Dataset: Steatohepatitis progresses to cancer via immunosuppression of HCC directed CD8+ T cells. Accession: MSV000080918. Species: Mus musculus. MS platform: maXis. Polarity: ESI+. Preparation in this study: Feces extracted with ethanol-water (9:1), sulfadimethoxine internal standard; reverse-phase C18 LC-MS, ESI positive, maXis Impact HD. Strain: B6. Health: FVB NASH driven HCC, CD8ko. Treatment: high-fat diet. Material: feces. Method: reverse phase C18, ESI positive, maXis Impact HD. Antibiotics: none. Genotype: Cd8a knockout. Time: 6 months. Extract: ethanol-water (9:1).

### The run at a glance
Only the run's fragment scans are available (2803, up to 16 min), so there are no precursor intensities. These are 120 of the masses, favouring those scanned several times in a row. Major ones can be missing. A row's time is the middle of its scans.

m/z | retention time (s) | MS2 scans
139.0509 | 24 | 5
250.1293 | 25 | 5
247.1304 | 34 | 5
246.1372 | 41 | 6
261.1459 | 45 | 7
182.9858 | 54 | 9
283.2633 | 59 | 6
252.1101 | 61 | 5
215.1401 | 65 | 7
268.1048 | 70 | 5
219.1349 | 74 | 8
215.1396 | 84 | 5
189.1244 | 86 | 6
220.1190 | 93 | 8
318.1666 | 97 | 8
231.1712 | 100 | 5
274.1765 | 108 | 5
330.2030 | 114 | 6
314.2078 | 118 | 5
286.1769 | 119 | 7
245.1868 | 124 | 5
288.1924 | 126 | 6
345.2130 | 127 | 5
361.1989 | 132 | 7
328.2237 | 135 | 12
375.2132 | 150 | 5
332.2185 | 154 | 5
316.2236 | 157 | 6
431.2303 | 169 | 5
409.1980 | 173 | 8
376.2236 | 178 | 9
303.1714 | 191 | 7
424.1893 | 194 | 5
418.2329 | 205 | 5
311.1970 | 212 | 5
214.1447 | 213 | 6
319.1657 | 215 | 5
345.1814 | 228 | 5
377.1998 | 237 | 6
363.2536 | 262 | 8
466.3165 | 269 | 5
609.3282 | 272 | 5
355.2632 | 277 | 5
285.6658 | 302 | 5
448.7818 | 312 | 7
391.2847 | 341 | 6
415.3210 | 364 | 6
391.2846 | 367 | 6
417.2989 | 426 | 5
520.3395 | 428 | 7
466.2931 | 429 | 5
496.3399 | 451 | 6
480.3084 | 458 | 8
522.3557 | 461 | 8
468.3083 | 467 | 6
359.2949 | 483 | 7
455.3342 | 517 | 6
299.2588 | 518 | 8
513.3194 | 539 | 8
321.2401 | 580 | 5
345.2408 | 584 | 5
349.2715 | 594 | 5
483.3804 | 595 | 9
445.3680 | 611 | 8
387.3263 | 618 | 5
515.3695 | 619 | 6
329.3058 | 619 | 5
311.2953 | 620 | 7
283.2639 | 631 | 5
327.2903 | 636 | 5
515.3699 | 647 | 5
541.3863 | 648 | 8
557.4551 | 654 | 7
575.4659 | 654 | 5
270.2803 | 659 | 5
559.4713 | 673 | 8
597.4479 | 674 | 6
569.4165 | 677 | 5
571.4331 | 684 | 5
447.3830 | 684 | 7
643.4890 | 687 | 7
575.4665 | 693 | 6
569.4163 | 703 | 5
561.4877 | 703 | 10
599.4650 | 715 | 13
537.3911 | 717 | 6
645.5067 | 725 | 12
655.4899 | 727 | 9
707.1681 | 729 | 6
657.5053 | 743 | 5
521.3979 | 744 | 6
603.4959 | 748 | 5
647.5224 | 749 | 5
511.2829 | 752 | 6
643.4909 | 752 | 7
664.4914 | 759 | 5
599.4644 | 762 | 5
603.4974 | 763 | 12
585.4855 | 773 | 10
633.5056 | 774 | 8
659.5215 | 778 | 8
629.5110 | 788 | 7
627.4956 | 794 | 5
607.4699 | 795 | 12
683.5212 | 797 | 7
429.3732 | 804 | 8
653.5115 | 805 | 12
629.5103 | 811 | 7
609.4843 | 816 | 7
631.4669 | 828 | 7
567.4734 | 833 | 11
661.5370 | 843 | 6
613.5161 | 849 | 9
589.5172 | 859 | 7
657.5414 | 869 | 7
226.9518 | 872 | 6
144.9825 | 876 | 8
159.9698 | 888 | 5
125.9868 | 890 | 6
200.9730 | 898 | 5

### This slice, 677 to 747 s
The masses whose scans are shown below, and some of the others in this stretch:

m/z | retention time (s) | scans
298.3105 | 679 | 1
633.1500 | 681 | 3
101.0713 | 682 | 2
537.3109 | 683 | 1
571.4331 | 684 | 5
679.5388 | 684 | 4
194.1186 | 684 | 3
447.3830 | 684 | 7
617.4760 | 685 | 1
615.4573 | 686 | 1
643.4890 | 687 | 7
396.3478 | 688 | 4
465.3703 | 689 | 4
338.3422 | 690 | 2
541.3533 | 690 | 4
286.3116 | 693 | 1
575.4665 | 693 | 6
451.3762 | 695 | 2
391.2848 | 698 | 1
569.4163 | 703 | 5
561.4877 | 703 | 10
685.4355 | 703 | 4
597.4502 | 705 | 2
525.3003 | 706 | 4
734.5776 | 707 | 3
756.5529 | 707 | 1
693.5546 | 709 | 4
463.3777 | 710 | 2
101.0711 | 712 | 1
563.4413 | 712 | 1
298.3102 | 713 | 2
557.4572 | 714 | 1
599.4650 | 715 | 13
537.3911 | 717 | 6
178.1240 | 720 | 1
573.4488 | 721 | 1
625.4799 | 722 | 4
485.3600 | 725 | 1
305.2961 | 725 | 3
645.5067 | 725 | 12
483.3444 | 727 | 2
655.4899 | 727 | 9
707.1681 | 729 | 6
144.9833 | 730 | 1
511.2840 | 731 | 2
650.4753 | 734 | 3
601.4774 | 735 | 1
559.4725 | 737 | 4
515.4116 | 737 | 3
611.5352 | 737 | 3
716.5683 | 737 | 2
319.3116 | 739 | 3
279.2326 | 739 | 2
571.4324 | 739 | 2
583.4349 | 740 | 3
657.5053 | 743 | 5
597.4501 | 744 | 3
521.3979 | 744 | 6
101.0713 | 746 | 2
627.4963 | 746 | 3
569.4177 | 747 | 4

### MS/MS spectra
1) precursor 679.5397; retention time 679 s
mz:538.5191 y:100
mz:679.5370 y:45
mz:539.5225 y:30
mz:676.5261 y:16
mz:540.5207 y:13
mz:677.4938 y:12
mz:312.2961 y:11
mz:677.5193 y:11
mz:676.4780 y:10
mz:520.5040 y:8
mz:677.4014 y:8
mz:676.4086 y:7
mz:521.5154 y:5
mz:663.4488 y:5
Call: A weak lead: PE-Cer 34:0;O3, C36H75N2O7P, [M+H]+. This scan alone may not settle the call. Estimated probability 0.58.
Assigned peaks:
  679.5370 C36H76N2O7P+ precursor
  538.5191 C34H68NO3+

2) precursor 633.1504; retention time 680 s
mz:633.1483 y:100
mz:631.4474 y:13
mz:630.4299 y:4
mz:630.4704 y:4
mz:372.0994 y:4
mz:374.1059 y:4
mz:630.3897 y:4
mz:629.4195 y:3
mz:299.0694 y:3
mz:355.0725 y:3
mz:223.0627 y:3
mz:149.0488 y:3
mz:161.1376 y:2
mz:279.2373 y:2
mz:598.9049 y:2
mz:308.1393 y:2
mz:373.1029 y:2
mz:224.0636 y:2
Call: Ion formula probably C27H30NaO16+. Another ion of the same compound would help confirm this.

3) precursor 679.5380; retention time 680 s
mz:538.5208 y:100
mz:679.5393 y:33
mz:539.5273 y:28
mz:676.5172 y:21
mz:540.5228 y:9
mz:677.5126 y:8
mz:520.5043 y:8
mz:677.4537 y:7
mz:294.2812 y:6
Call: Probably PE-Cer 34:0;O3, C36H75N2O7P, as [M+H]+. Estimated probability 0.71.
Assigned peaks:
  679.5393 C36H76N2O7P+ precursor
  538.5208 C34H68NO3+
  294.2812 C19H36NO+

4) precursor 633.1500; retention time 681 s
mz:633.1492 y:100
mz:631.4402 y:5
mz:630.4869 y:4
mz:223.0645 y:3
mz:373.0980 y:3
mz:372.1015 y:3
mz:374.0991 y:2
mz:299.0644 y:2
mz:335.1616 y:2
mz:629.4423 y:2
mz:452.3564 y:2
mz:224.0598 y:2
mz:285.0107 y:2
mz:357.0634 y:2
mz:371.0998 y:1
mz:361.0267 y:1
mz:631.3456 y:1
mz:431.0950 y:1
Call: Ion formula probably C27H30NaO16+. Another ion of the same compound would help confirm this.

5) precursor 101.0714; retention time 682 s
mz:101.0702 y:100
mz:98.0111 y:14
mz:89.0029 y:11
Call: Composition C4H9N2O+; not identified further. This scan alone may not settle the call.

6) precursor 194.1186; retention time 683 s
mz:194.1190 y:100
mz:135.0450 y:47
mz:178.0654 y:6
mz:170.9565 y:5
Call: Ion formula probably C11H16NO2+. Estimated probability 0.86.
Assigned peaks:
  194.1190 C11H16NO2+ precursor
  135.0450 C8H7O2+ loss of C3H9N

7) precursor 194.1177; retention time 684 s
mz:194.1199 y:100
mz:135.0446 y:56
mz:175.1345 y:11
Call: Composition C11H16NO2+; not identified further. This scan alone may not settle the call. Estimated probability 0.96.
Assigned peaks:
  194.1199 C11H16NO2+ precursor
  135.0446 C8H7O2+ loss of C3H9N

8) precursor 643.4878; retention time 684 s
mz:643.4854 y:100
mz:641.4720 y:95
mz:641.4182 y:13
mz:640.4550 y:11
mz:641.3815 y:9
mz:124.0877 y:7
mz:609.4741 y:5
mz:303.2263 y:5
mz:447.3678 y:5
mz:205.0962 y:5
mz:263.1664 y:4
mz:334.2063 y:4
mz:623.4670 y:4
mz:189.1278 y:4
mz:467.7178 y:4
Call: Ion formula probably C40H65O6+. The selected precursor is its M+2 isotope peak.

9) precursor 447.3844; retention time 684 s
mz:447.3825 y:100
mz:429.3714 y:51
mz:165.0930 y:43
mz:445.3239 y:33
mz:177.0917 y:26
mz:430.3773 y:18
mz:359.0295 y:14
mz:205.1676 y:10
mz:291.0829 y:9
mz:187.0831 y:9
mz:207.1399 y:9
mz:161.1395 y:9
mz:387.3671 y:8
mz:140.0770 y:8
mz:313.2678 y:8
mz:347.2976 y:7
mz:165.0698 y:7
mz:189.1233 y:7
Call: Ion formula probably C29H51O3+.

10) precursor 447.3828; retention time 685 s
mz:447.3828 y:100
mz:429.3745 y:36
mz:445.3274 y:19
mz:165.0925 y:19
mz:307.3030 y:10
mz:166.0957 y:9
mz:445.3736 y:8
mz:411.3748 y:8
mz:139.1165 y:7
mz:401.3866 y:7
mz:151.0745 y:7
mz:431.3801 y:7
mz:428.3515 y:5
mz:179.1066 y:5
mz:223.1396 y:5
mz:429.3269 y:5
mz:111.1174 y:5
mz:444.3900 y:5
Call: Ion formula probably C29H51O3+.

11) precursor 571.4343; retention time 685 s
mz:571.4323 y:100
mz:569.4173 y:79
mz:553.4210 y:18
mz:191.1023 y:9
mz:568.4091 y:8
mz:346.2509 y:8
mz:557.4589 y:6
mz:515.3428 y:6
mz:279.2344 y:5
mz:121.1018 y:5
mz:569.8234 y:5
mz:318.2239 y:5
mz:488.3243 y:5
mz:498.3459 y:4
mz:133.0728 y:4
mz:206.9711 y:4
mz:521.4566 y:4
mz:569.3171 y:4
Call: Mass differences fit H2O to 553.4210. Formula candidates: C31H59N2O7+, score 0.71. If right, neutral C31H58N2O7, [M+H]+. Assuming C31H59N2O7+: fragment formulas: 553.4210 C31H57N2O6+, 498.3459 C27H48NO7+, 279.2344 C18H31O2+, 191.1023 C7H15N2O4+, 121.1018 C9H13+.

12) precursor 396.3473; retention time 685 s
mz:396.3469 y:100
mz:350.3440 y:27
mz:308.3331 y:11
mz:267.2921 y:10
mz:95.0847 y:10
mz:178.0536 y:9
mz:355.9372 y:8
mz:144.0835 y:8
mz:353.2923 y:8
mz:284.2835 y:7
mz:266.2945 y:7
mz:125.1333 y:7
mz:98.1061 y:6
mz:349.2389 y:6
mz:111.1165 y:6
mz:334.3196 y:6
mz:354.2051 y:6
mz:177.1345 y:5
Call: Ion formula probably C24H46NO3+.

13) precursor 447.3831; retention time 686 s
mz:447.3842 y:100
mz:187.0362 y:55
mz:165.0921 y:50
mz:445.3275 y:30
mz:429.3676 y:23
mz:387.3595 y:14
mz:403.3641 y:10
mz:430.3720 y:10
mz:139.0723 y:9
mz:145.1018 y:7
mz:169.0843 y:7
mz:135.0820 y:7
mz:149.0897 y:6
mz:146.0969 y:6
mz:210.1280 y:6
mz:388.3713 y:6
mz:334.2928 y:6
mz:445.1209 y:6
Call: Ion formula probably C29H51O3+.

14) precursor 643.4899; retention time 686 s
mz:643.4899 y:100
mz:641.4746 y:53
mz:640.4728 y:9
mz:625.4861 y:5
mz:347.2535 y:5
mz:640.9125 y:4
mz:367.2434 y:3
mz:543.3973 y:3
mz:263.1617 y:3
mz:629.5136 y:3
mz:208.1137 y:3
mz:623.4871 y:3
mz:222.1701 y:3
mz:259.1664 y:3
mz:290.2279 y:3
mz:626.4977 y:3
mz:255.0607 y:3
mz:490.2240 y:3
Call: Formula candidates: C35H67N2O8+, score 0.15.

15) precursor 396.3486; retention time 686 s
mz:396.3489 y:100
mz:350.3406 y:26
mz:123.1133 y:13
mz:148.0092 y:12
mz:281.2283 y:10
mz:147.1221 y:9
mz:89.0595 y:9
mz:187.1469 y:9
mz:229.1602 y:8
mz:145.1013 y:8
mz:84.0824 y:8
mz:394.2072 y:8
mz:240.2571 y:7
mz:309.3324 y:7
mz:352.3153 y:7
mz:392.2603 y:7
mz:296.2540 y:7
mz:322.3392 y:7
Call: Ion formula probably C24H46NO3+.

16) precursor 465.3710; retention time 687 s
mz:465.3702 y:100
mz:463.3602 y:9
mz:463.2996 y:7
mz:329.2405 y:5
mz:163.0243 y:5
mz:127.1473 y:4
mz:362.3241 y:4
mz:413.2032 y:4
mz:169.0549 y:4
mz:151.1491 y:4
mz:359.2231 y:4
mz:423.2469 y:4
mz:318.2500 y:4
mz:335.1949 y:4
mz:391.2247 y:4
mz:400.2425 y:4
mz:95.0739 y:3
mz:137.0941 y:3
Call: Low-mass fragments fit 151.1491 C11H19+, 127.1473 C9H19+.

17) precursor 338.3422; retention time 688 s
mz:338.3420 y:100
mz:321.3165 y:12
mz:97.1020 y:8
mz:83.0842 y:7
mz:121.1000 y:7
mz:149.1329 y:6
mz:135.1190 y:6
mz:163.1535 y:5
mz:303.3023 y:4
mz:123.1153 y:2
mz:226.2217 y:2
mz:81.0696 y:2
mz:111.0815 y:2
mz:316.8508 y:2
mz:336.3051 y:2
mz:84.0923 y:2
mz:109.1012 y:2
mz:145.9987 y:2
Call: A weak lead: FA 22:1 amide, C22H43NO, [M+H]+. Estimated probability 0.51.
Assigned peaks:
  338.3420 C22H44NO+ precursor
  321.3165 C22H41O+ loss of NH3
  149.1329 C11H17+
  135.1190 C10H15+
  111.0815 C7H11O+
  109.1012 C8H13+
  97.1020 C7H13+
  83.0842 C6H11+
  81.0696 C6H9+

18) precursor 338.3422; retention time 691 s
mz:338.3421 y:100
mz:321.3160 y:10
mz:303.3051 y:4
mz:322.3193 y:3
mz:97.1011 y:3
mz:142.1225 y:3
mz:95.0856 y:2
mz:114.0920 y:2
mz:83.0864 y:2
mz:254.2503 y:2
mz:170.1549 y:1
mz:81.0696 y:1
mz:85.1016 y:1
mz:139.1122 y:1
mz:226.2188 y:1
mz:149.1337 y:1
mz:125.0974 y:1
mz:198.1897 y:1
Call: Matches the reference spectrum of FA 22:1 amide: C22H43NO, ion [M+H]+. The chain is known only by its carbons and double bonds.
Assigned peaks:
  338.3421 C22H44NO+ precursor
  321.3160 C22H41O+ loss of NH3
  303.3051 C22H39+ loss of H2O + NH3
  254.2503 C16H32NO+ loss of C6H12
  226.2188 C14H28NO+
  170.1549 C10H20NO+
  149.1337 C11H17+
  142.1225 C8H16NO+
  139.1122 C9H15O+
  125.0974 C8H13O+
  114.0920 C6H12NO+
  97.1011 C7H13+
  95.0856 C7H11+
  85.1016 C6H13+
  83.0864 C6H11+
  81.0696 C6H9+

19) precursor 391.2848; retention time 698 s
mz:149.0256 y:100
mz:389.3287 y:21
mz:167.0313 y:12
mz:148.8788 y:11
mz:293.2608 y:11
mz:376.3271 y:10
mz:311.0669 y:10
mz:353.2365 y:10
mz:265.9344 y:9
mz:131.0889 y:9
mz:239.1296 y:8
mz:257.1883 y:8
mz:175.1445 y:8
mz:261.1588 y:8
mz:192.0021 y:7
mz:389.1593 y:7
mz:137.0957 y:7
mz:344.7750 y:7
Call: [M+H]+ of C24H38O4; a weak lead is Dioctyl Phthalate, CCCCCCCCOC(=O)c1ccccc1C(=O)OCCCCCCCC or something close to it. Estimated probability 0.60.
Assigned peaks:
  239.1296 C13H19O4+
  149.0256 C8H5O3+
  137.0957 C9H13O+
Structure candidates for C24H38O4 [M+H]+, most likely first:
  0.06 Dioctyl Phthalate, CCCCCCCCOC(=O)c1ccccc1C(=O)OCCCCCCCC
  0.04 2-hexadecoxycarbonylbenzoic acid, CCCCCCCCCCCCCCCCOC(=O)c1ccccc1C(=O)O
  0.03 Di-n-2-propylpentylphthalate, CCCC(CCC)COC(=O)c1ccccc1C(=O)OCC(CCC)CCC
  0.87 not listed

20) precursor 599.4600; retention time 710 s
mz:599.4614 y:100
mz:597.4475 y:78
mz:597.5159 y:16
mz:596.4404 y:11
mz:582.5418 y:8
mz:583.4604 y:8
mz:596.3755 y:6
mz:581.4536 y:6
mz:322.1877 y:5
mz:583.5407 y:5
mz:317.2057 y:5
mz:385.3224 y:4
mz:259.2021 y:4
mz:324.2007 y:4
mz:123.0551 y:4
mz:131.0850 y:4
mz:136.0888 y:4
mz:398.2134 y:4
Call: Ion formula probably C36H64NaO5+. Another ion of the same compound would help confirm this.

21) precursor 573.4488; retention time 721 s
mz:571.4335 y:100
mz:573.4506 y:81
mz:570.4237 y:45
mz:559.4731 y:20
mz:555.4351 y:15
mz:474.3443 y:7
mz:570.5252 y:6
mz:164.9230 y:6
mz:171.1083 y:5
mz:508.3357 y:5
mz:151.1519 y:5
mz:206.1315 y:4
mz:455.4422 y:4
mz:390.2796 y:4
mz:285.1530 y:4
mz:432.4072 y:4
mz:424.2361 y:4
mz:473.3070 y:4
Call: Formula candidates: C31H61N2O7+, score 0.80. If right, neutral C31H60N2O7, [M+H]+. Assuming C31H61N2O7+: fragments: 555.4351 C31H59N2O6+, 474.3443 C25H48NO7+, 432.4072 C25H54NO4+.

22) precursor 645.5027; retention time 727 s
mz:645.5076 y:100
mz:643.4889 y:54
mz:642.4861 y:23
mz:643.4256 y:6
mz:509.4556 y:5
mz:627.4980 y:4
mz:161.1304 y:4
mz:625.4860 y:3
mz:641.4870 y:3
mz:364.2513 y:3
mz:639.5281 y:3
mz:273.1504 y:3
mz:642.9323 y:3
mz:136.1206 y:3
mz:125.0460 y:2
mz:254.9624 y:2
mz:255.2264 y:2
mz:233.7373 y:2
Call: Ion formula probably C40H69O6+. This scan alone may not settle the call.

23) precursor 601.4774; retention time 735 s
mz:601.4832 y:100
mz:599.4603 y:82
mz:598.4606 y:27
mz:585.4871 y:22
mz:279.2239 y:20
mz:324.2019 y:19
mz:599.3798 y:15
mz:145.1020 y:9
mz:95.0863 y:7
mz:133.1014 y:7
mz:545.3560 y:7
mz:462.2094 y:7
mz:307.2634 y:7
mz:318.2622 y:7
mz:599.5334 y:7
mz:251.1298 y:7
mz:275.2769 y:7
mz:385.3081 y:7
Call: Low-mass fragments fit 145.1020 C11H13+, 95.0863 C7H11+. Formula candidates: C33H65N2O7+, score 0.13.

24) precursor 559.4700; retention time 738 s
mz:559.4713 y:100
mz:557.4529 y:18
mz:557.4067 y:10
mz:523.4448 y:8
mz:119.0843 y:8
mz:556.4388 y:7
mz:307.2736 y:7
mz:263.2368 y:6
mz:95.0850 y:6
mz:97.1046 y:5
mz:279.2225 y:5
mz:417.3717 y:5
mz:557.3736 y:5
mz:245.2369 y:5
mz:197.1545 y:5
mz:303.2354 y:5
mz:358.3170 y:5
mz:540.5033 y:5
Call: Ion formula probably C36H63O4+. This scan alone may not settle the call.

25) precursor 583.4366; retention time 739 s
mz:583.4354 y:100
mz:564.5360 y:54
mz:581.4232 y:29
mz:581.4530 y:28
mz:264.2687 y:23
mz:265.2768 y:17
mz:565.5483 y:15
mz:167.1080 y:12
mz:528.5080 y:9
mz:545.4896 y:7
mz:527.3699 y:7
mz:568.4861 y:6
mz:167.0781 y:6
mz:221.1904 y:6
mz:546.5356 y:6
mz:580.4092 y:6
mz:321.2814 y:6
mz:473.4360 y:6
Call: Ion formula probably C37H59O5+. This scan alone may not settle the call.

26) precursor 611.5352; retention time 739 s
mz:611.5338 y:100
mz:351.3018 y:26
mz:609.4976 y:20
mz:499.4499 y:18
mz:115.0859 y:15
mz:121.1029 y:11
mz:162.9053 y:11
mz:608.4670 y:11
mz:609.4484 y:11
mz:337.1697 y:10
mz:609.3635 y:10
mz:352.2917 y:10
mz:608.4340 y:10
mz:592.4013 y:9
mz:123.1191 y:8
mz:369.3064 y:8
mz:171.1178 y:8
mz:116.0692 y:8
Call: Ion formula probably C36H71N2O5+. This scan alone may not settle the call.

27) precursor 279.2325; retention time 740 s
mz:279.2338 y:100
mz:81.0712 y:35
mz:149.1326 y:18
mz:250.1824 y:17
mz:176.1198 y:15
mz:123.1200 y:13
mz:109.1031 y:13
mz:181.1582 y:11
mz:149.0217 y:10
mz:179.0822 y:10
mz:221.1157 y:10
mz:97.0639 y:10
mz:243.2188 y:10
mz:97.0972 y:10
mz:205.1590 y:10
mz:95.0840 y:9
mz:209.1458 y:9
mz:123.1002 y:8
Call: Composition C18H31O2+; not identified further.

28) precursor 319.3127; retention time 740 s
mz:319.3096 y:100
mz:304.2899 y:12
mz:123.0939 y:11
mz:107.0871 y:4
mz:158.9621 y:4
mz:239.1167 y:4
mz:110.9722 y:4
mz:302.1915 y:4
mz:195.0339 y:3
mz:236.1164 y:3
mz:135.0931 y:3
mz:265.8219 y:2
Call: Ion formula probably C21H39N2+. This scan alone may not settle the call.

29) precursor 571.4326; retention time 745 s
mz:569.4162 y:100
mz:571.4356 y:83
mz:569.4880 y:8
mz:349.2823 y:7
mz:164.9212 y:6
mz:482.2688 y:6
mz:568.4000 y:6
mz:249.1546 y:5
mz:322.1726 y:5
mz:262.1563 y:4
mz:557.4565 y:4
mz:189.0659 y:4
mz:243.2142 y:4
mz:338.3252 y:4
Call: Formula candidates: C31H59N2O7+, score 0.10.

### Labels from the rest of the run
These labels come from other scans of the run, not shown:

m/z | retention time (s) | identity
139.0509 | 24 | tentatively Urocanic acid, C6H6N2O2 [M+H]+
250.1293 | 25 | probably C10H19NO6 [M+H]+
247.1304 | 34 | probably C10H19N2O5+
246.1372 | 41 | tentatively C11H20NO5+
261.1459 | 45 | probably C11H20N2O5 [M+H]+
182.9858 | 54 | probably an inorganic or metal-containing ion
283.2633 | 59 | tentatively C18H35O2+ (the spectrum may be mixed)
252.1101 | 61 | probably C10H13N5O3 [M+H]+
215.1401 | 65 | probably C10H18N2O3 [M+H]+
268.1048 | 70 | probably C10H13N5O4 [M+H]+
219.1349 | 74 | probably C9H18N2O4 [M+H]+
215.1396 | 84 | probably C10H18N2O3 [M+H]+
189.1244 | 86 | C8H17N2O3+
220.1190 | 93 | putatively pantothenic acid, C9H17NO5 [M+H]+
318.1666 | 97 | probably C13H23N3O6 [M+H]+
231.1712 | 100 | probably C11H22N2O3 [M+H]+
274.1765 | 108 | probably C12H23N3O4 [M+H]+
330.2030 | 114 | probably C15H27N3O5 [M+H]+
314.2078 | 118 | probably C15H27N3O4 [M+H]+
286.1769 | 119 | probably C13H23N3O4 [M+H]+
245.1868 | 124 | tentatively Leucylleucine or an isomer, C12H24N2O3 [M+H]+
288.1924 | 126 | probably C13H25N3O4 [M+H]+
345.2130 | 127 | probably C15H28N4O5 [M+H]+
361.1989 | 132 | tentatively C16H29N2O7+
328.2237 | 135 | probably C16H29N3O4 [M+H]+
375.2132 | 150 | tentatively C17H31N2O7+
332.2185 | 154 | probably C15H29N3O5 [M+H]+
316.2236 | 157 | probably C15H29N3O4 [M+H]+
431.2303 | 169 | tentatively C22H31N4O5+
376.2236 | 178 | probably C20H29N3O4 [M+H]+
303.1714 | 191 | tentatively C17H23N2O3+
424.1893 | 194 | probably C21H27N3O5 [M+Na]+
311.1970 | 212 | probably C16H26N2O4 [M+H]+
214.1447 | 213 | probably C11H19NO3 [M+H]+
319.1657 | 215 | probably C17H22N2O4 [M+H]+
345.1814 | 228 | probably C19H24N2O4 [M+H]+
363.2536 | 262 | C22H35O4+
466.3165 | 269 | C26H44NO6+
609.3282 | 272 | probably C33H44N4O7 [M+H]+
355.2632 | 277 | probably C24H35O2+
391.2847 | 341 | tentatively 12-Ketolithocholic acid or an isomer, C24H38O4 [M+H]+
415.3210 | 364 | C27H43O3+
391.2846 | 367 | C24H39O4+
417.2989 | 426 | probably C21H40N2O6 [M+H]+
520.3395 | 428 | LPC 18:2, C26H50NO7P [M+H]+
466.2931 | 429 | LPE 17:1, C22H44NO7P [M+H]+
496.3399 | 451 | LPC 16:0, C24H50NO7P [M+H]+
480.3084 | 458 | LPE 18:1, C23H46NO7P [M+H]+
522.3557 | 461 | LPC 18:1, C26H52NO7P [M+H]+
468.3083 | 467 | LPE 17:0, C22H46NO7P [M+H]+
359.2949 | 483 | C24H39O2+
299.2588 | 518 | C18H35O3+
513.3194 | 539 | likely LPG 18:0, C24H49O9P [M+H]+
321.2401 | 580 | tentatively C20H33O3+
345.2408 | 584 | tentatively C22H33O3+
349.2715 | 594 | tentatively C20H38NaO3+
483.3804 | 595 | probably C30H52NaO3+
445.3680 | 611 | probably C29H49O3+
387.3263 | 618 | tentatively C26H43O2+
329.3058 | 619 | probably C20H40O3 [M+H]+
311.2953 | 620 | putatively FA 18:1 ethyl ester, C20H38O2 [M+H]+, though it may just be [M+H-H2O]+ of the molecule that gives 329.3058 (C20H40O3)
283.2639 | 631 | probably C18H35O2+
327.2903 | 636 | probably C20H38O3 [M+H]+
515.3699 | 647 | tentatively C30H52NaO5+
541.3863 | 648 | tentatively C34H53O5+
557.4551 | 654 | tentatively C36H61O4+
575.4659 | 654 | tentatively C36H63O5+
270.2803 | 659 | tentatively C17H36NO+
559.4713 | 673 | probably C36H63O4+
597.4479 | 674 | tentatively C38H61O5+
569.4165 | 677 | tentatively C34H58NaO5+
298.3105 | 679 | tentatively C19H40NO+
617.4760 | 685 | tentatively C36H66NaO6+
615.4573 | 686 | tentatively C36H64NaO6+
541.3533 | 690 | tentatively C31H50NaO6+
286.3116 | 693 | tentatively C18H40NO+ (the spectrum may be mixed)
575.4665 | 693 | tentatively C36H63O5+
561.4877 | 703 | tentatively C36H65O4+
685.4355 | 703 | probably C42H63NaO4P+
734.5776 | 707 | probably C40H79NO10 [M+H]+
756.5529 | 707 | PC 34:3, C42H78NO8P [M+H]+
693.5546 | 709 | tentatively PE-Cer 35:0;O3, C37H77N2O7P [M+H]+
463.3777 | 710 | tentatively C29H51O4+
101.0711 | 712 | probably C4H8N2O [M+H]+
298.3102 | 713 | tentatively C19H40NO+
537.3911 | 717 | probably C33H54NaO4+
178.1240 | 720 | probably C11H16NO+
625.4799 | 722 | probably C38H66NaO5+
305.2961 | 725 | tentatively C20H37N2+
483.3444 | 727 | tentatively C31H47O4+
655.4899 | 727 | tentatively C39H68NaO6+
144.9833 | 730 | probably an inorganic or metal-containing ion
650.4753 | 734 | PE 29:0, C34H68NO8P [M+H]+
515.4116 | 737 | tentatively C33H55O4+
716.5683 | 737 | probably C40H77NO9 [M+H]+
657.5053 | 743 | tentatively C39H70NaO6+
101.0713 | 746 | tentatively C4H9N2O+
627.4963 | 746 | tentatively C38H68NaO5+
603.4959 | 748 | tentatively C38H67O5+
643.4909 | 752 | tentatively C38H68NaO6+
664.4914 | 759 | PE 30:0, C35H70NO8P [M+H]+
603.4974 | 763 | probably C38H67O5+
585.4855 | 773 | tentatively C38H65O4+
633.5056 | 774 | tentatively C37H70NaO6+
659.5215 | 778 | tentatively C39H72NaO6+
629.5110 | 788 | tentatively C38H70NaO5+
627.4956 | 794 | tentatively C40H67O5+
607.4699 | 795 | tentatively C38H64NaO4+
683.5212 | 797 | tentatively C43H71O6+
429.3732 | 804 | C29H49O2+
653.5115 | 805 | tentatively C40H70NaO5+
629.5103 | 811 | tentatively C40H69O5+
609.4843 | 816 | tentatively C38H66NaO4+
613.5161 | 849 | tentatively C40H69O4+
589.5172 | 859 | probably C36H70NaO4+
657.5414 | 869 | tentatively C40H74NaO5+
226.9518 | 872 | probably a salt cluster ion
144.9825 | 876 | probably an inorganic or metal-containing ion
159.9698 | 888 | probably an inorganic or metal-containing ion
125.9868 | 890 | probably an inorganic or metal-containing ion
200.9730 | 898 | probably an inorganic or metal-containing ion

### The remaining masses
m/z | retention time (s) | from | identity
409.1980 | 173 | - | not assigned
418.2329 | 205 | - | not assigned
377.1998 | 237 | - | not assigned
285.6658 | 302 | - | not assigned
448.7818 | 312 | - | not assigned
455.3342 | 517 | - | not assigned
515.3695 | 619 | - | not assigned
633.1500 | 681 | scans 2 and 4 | tentatively C27H30NaO16+
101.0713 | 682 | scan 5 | probably C4H9N2O+
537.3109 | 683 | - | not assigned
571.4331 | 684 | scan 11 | not assigned
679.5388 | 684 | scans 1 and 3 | likely PE-Cer 34:0;O3, C36H75N2O7P [M+H]+
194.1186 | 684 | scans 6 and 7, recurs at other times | tentatively C11H16NO2+ (perhaps background, or a peak's tail)
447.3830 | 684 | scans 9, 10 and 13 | tentatively C29H51O3+
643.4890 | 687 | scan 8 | perhaps an isotope peak of C40H65O6+
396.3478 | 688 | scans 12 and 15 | tentatively C24H46NO3+
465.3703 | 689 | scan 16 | not assigned
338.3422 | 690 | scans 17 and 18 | putatively FA 22:1 amide, C22H43NO [M+H]+, usually a lab contaminant
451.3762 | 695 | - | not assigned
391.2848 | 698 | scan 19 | tentatively Dioctyl Phthalate or an isomer, C24H38O4 [M+H]+, usually a lab contaminant
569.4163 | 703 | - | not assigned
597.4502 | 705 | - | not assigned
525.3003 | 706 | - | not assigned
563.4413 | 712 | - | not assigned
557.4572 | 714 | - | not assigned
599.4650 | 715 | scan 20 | tentatively C36H64NaO5+
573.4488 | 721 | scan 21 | not assigned
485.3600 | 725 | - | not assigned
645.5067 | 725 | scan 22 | tentatively C40H69O6+
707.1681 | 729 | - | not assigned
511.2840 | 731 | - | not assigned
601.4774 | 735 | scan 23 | not assigned
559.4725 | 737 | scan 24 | tentatively C36H63O4+
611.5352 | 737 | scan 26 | tentatively C36H71N2O5+
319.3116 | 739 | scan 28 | tentatively C21H39N2+
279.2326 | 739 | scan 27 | probably C18H31O2+
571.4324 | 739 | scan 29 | not assigned
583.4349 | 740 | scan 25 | tentatively C37H59O5+
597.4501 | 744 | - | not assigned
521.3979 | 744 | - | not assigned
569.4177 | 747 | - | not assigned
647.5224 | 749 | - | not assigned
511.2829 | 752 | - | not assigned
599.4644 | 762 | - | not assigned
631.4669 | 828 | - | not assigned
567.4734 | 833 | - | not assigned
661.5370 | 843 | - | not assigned